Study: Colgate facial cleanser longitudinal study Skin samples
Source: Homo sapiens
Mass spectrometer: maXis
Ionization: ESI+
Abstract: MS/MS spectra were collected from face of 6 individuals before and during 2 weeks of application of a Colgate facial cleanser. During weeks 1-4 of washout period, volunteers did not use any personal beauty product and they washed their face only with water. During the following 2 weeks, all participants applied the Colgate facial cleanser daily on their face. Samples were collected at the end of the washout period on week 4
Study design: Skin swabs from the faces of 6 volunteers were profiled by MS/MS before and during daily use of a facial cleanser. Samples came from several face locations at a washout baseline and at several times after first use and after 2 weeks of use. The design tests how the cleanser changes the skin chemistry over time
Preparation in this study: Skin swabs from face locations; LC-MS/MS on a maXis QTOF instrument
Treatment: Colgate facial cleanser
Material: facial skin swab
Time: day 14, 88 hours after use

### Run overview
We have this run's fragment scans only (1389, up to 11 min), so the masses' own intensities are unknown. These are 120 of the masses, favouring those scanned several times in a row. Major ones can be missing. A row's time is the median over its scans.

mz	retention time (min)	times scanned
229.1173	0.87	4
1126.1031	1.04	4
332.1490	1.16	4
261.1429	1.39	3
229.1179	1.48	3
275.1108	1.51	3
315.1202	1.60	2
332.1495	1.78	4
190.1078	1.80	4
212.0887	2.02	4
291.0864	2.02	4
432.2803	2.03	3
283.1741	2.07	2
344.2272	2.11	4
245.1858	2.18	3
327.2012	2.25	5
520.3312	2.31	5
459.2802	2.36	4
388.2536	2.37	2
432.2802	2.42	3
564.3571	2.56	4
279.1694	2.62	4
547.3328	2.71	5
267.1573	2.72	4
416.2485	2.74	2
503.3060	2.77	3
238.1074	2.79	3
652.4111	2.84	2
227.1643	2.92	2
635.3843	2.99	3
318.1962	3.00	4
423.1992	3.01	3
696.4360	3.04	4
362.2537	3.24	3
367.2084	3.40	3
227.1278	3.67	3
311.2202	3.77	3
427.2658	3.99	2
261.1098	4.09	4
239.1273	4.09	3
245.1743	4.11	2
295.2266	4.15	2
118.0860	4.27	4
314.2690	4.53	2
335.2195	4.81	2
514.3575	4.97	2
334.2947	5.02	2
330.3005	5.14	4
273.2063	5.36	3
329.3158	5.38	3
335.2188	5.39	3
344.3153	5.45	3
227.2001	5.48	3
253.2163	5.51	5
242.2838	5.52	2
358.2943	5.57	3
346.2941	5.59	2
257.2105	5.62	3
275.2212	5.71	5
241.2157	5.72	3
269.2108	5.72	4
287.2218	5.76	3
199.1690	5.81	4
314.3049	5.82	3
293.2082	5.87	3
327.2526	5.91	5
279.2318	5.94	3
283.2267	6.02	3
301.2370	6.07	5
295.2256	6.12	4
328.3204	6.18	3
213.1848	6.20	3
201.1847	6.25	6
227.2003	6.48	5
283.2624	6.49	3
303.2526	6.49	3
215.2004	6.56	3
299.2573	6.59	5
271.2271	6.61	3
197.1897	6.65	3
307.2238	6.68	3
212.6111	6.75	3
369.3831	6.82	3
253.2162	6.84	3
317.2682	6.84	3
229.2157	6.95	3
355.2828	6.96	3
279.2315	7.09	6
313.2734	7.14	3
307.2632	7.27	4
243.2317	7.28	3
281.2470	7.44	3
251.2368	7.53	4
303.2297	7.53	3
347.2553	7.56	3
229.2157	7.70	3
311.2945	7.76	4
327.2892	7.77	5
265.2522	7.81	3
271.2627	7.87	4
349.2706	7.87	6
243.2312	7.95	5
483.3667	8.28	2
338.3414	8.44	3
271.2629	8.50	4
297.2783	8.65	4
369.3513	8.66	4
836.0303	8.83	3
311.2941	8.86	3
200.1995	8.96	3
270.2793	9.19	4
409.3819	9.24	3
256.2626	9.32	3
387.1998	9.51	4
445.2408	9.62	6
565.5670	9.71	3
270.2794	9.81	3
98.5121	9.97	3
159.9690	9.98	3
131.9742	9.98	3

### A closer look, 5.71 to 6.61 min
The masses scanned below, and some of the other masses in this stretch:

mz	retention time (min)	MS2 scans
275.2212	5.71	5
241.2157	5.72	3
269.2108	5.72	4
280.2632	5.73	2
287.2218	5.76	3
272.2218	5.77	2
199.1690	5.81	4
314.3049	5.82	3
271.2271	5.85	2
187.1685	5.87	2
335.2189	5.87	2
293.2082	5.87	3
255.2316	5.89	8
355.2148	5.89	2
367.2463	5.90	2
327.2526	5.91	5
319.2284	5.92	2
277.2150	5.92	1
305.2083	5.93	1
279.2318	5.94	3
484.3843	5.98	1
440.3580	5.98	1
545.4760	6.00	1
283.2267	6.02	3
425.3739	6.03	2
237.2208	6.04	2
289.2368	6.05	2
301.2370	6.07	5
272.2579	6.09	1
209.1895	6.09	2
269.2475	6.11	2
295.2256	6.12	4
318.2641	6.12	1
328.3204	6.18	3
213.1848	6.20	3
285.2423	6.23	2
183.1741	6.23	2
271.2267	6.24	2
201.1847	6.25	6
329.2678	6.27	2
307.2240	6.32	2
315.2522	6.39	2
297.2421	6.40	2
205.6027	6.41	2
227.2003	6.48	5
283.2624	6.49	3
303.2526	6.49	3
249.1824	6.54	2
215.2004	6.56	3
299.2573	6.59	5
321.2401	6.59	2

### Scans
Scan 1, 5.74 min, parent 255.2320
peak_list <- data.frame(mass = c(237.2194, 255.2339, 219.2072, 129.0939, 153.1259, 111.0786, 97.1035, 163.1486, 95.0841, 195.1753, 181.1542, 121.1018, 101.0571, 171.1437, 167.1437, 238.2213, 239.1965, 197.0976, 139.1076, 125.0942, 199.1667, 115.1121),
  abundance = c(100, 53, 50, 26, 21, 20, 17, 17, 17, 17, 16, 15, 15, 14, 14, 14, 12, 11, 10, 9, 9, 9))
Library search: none. No formula scored well. Small ions: 167.1437 C11H19O+.

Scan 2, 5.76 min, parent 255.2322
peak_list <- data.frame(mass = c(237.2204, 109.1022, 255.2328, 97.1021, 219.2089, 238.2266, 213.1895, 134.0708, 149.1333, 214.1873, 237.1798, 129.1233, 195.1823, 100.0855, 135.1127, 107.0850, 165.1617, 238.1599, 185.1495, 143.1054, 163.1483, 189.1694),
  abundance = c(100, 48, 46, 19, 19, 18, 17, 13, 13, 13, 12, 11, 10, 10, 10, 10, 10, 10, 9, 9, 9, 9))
Ion C16H31O2+, likely [M+H]+ of C16H30O2; structure open.
Peaks: m/z 97.1021 C7H13+ | m/z 107.0850 C8H11+ | m/z 109.1022 C8H13+ | m/z 143.1054 C8H15O2+ | m/z 219.2089 C16H27+ | m/z 237.2204 C16H29O+ | m/z 255.2328 precursor
Possible structures for C16H30O2 [M+H]+ (probability): 0.37 5-hexadecanolide, CCCCCCCCCCCC1CCCC(=O)O1 | 0.63 something else

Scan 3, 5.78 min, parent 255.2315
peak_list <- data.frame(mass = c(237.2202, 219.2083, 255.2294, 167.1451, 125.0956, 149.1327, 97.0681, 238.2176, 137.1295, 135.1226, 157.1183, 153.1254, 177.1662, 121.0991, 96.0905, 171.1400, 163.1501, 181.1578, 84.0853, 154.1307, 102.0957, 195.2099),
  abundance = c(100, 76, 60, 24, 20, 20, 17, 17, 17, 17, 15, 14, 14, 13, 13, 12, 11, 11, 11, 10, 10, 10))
Composition C16H31O2+; not identified further.

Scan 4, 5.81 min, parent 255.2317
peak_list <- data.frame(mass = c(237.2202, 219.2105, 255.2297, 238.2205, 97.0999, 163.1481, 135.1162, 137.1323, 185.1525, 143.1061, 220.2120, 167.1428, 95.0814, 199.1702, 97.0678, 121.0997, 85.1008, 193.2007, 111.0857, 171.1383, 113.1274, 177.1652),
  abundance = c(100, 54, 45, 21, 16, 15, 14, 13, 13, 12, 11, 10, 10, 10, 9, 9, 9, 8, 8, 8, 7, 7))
Composition C16H31O2+; not identified further. Class: Lactones.
Peaks: m/z 85.1008 C6H13+ | m/z 97.0999 C7H13+ | m/z 121.0997 C9H13+ | m/z 135.1162 C10H15+ | m/z 137.1323 C10H17+ | m/z 143.1061 C8H15O2+ | m/z 167.1428 C11H19O+ | m/z 171.1383 C10H19O2+ | m/z 185.1525 C11H21O2+ | m/z 199.1702 C12H23O2+ | m/z 219.2105 C16H27+ | m/z 237.2202 C16H29O+ | m/z 255.2297 precursor

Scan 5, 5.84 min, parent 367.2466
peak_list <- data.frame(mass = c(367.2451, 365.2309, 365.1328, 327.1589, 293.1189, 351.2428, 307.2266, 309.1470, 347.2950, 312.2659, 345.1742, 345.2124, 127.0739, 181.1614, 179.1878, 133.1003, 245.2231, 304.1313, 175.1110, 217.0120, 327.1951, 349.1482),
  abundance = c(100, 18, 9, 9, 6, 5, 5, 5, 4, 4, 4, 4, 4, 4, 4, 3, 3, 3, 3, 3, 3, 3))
Tentative composition C21H35O5+.

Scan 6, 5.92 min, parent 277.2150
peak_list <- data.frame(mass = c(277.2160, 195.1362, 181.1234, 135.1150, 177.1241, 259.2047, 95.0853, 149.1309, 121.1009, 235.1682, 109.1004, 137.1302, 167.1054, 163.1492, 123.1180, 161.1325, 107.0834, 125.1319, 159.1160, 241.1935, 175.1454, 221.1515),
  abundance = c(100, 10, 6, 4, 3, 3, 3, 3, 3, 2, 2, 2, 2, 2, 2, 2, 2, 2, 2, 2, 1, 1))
Composition C18H29O2+; not identified further.
Peaks: m/z 95.0853 C7H11+ | m/z 109.1004 C8H13+ | m/z 121.1009 C9H13+ | m/z 123.1180 C9H15+ | m/z 125.1319 C9H17+ | m/z 149.1309 C11H17+ | m/z 159.1160 C12H15+ | m/z 161.1325 C12H17+ | m/z 167.1054 C10H15O2+ | m/z 181.1234 C11H17O2+ | m/z 195.1362 C12H19O2+ | m/z 221.1515 C14H21O2+ | m/z 235.1682 C15H23O2+ | m/z 241.1935 C18H25+ | m/z 259.2047 C18H27O+ | m/z 277.2160 precursor

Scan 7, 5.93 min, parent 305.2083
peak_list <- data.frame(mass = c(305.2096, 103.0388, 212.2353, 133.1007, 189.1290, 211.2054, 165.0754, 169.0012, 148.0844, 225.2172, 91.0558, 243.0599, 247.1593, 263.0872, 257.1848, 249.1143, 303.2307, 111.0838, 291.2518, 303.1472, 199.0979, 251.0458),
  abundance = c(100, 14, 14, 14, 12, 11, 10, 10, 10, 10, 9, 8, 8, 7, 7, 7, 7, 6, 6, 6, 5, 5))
Tentative composition C17H30NaO3+. This ion alone may not settle the call.

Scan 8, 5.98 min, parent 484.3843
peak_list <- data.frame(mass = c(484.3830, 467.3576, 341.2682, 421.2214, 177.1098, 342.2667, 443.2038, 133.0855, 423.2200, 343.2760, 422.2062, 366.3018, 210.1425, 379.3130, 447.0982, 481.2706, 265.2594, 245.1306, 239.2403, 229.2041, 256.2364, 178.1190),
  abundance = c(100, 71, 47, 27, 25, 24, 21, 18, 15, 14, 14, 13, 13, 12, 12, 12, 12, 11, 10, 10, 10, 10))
Tentative composition C24H54NO8+. This ion alone may not settle the call.

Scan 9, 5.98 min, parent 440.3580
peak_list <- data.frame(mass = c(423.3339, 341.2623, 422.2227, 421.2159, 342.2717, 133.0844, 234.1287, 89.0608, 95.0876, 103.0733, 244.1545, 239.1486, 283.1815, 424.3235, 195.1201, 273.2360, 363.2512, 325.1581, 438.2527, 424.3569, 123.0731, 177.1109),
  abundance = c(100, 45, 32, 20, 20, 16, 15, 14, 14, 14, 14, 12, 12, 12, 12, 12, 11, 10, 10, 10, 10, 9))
Tentative composition C22H50NO7+. This ion alone may not settle the call. Much of the strong signal is not assigned to this ion.

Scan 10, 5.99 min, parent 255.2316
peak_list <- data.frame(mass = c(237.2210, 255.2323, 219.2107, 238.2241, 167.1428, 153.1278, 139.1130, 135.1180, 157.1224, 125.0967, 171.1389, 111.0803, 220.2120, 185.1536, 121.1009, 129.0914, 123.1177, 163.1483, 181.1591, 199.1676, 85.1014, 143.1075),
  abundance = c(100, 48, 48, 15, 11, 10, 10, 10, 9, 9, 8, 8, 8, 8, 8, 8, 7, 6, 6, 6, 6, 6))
Composition C16H31O2+; not identified further.
Peaks: m/z 85.1014 C6H13+ | m/z 111.0803 C7H11O+ | m/z 121.1009 C9H13+ | m/z 123.1177 C9H15+ | m/z 125.0967 C8H13O+ | m/z 129.0914 C7H13O2+ | m/z 143.1075 C8H15O2+ | m/z 153.1278 C10H17O+ | m/z 157.1224 C9H17O2+ | m/z 167.1428 C11H19O+ | m/z 171.1389 C10H19O2+ | m/z 181.1591 C12H21O+ | m/z 185.1536 C11H21O2+ | m/z 199.1676 C12H23O2+ | m/z 219.2107 C16H27+ | m/z 237.2210 C16H29O+ | m/z 255.2323 precursor

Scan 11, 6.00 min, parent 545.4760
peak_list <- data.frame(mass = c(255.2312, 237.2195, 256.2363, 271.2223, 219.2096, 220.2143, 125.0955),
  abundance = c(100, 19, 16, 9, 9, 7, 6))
Tentative composition C32H65O6+. This scan alone may not settle the call.
Peaks: m/z 125.0955 C8H13O+ | m/z 219.2096 C16H27+ | m/z 237.2195 C16H29O+ | m/z 255.2312 C16H31O2+

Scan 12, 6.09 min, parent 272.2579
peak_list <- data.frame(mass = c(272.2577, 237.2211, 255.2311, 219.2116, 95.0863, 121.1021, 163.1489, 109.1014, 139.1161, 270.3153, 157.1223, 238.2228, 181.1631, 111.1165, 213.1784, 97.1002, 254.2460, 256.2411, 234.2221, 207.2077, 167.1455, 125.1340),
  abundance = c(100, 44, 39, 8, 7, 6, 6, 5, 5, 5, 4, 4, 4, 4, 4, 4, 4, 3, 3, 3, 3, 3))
Ion C16H34NO2+, likely [M+NH4]+ of C16H30O2; structure open.
Peaks: m/z 95.0863 C7H11+ | m/z 97.1002 C7H13+ | m/z 109.1014 C8H13+ | m/z 111.1165 C8H15+ | m/z 121.1021 C9H13+ | m/z 157.1223 C9H17O2+ | m/z 219.2116 C16H27+ | m/z 237.2211 C16H29O+ | m/z 254.2460 C16H32NO+ | m/z 255.2311 C16H31O2+ | m/z 272.2577 precursor

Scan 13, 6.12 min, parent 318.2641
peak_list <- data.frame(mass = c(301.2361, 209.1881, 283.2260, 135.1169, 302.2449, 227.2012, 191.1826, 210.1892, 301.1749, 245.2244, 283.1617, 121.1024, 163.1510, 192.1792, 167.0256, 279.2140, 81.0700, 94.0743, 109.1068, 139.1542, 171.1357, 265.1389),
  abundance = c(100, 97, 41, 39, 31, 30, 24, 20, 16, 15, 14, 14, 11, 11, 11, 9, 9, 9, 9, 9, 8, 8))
Ion C17H36NO4+, likely [M+NH4]+ of C17H32O4; structure open.
Peaks: m/z 81.0700 C6H9+ | m/z 135.1169 C10H15+ | m/z 209.1881 C14H25O+ | m/z 227.2012 C14H27O2+ | m/z 283.2260 C17H31O3+ | m/z 301.2361 C17H33O4+

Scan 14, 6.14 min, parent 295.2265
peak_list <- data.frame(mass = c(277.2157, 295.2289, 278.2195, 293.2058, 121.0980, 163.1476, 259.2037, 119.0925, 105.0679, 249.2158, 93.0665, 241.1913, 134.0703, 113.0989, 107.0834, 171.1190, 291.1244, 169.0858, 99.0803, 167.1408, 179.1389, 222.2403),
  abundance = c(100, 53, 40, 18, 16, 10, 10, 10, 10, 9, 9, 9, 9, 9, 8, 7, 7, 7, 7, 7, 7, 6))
Composition C18H31O3+; not identified further.
Peaks: m/z 99.0803 C6H11O+ | m/z 163.1476 C12H19+ | m/z 169.0858 C9H13O3+ | m/z 259.2037 C18H27O+ | m/z 277.2157 C18H29O2+ | m/z 295.2289 precursor

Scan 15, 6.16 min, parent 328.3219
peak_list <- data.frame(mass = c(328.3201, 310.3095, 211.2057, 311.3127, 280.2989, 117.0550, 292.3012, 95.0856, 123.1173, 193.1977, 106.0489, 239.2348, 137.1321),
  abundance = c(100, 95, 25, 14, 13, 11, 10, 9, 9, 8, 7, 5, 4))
Ion C20H42NO2+, likely [M+H]+ of C20H41NO2; structure open.
Peaks: m/z 95.0856 C7H11+ | m/z 123.1173 C9H15+ | m/z 137.1321 C10H17+ | m/z 211.2057 C14H27O+ | m/z 239.2348 C16H31O+ | m/z 280.2989 C19H38N+ | m/z 292.3012 C20H38N+ | m/z 310.3095 C20H40NO+ | m/z 328.3201 precursor

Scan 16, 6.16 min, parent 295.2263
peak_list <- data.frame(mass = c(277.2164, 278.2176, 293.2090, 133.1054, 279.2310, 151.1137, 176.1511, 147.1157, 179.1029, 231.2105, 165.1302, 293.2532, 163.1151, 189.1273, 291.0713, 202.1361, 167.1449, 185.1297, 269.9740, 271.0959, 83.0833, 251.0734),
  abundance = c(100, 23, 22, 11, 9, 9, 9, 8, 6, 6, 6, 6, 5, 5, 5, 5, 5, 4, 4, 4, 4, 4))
Ion C18H31O3+, likely [M+H]+ of C18H30O3; structure open.
Peaks: m/z 147.1157 C11H15+ | m/z 231.2105 C17H27+ | m/z 277.2164 C18H29O2+

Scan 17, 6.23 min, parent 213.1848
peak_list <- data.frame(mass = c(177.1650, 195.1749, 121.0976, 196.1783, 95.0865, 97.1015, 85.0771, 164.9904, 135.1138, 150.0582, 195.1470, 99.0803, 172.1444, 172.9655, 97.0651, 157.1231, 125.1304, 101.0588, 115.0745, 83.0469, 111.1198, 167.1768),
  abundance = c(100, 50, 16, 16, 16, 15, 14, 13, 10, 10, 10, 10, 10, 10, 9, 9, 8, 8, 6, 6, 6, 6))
Ion C13H25O2+, likely [M+H]+ of C13H24O2; structure open. Class: Lactones.
Peaks: m/z 95.0865 C7H11+ | m/z 97.0651 C6H9O+ | m/z 97.1015 C7H13+ | m/z 99.0803 C6H11O+ | m/z 101.0588 C5H9O2+ | m/z 115.0745 C6H11O2+ | m/z 157.1231 C9H17O2+ | m/z 177.1650 C13H21+ | m/z 195.1749 C13H23O+
Possible structures for C13H24O2 [M+H]+ (probability): 0.04 5-nonyloxolan-2-one, CCCCCCCCCC1CCC(=O)O1 | 0.04 delta-Tridecalactone, CCCCCCCCC1CCCC(=O)O1 | 0.03 8-hexyloxocan-2-one, CCCCCCC1CCCCCC(=O)O1 | 0.89 something else

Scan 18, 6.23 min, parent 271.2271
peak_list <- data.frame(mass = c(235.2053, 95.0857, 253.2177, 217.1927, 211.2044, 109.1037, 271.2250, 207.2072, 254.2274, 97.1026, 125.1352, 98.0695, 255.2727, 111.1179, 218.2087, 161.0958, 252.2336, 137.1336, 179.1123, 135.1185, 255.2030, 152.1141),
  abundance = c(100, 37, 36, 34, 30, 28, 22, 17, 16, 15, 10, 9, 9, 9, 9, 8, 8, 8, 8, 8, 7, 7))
Composition C16H31O3+; not identified further.
Peaks: m/z 95.0857 C7H11+ | m/z 111.1179 C8H15+ | m/z 137.1336 C10H17+ | m/z 211.2044 C14H27O+ | m/z 235.2053 C16H27O+ | m/z 253.2177 C16H29O2+ | m/z 271.2250 precursor

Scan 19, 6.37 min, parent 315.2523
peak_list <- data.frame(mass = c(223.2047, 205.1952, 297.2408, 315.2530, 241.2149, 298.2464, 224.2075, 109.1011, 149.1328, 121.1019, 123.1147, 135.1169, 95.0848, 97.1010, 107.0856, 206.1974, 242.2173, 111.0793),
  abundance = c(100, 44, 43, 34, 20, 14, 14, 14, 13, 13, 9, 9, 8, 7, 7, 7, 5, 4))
Ion C18H35O4+, likely [M+H]+ of C18H34O4; structure open. Class: Glycerolipids.
Peaks: m/z 95.0848 C7H11+ | m/z 97.1010 C7H13+ | m/z 107.0856 C8H11+ | m/z 109.1011 C8H13+ | m/z 111.0793 C7H11O+ | m/z 121.1019 C9H13+ | m/z 135.1169 C10H15+ | m/z 149.1328 C11H17+ | m/z 205.1952 C15H25+ | m/z 223.2047 C15H27O+ | m/z 241.2149 C15H29O2+ | m/z 297.2408 C18H33O3+

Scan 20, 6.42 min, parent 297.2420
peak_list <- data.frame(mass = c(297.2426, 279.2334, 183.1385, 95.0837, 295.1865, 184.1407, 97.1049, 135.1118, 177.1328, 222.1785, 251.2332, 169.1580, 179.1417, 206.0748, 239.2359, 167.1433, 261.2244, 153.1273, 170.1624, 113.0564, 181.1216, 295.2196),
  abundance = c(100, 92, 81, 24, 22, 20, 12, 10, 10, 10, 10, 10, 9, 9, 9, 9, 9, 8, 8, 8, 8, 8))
Composition C18H33O3+; not identified further.
Peaks: m/z 153.1273 C10H17O+ | m/z 167.1433 C11H19O+ | m/z 169.1580 C11H21O+ | m/z 179.1417 C12H19O+ | m/z 181.1216 C11H17O2+ | m/z 183.1385 C11H19O2+ | m/z 239.2359 C16H31O+ | m/z 279.2334 C18H31O2+ | m/z 297.2426 precursor

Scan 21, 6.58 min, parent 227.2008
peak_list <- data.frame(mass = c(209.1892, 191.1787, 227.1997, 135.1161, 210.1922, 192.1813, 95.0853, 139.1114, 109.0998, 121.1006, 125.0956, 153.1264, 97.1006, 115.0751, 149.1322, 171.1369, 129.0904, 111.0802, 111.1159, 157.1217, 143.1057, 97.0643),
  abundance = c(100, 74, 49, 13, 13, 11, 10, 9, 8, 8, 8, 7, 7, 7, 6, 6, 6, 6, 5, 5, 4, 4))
Composition C14H27O2+; not identified further. Class: Lactones.
Peaks: m/z 95.0853 C7H11+ | m/z 97.0643 C6H9O+ | m/z 97.1006 C7H13+ | m/z 109.0998 C8H13+ | m/z 111.0802 C7H11O+ | m/z 111.1159 C8H15+ | m/z 115.0751 C6H11O2+ | m/z 121.1006 C9H13+ | m/z 125.0956 C8H13O+ | m/z 129.0904 C7H13O2+ | m/z 139.1114 C9H15O+ | m/z 143.1057 C8H15O2+ | m/z 149.1322 C11H17+ | m/z 153.1264 C10H17O+ | m/z 157.1217 C9H17O2+ | m/z 171.1369 C10H19O2+ | m/z 191.1787 C14H23+ | m/z 209.1892 C14H25O+ | m/z 227.1997 precursor

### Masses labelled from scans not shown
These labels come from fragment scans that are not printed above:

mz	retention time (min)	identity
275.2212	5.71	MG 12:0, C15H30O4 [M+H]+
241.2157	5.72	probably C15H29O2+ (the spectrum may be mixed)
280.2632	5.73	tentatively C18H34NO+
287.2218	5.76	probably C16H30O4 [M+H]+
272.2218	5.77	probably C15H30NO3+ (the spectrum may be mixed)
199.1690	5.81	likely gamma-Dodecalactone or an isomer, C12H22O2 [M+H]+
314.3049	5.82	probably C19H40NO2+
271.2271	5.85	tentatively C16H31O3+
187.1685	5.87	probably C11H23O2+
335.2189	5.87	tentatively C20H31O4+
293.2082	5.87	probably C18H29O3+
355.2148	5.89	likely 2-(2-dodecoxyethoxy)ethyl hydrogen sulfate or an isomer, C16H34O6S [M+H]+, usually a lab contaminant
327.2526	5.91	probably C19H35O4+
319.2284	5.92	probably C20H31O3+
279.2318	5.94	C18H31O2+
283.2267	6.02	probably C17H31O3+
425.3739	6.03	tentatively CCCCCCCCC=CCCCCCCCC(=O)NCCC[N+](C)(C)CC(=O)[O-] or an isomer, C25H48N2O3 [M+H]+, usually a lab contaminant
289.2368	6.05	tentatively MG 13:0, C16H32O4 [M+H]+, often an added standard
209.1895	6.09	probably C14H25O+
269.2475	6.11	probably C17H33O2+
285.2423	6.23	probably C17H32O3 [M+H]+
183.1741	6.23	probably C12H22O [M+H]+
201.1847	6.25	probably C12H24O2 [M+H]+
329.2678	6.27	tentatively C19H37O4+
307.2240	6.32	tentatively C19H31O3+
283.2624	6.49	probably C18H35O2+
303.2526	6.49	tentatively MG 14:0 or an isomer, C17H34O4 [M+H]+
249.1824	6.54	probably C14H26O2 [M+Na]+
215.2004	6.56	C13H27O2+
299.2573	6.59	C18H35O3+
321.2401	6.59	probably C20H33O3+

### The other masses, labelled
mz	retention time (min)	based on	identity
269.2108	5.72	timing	probably [M+H-H2O]+ of the molecule that gives 287.2218 (C16H30O4)
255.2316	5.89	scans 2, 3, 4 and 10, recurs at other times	probably C16H30O2 [M+H]+ (perhaps background, or a peak's tail)
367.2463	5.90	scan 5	tentatively C21H35O5+
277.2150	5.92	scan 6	C18H29O2+
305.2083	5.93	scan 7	tentatively C17H30NaO3+
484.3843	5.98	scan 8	tentatively C24H54NO8+
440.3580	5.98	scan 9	tentatively C22H50NO7+ (the spectrum may be mixed)
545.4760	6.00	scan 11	tentatively C32H65O6+
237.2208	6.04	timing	probably [M+H-H2O]+ of the molecule that gives 272.2579 (C16H30O2)
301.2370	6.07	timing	probably [M+H]+ of the molecule that gives 318.2641 (C17H32O4)
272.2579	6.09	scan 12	probably C16H30O2 [M+NH4]+
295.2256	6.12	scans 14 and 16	probably C18H30O3 [M+H]+
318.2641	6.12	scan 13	probably C17H32O4 [M+NH4]+
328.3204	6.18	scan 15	probably C20H41NO2 [M+H]+
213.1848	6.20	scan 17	probably C13H24O2 [M+H]+
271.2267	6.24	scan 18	C16H31O3+
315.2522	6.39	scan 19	probably C18H34O4 [M+H]+
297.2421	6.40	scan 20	C18H33O3+
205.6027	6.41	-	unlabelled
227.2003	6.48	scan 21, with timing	probably [M+H]+ of the molecule that gives 249.1824 (C14H26O2)

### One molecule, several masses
- At 5.76 min, 2 masses probably come from one molecule, C16H30O4: 287.2218 [M+H]+ and 269.2108 [M+H-H2O]+.
- At 6.09 min, 2 masses probably come from one molecule, C16H30O2: 272.2579 [M+NH4]+ and 237.2208 [M+H-H2O]+.
- At 6.12 min, 2 masses probably come from one molecule, C17H32O4: 318.2641 [M+NH4]+ and 301.2370 [M+H]+.
- At 6.54 min, 2 masses probably come from one molecule, C14H26O2: 249.1824 [M+Na]+ and 227.2003 [M+H]+.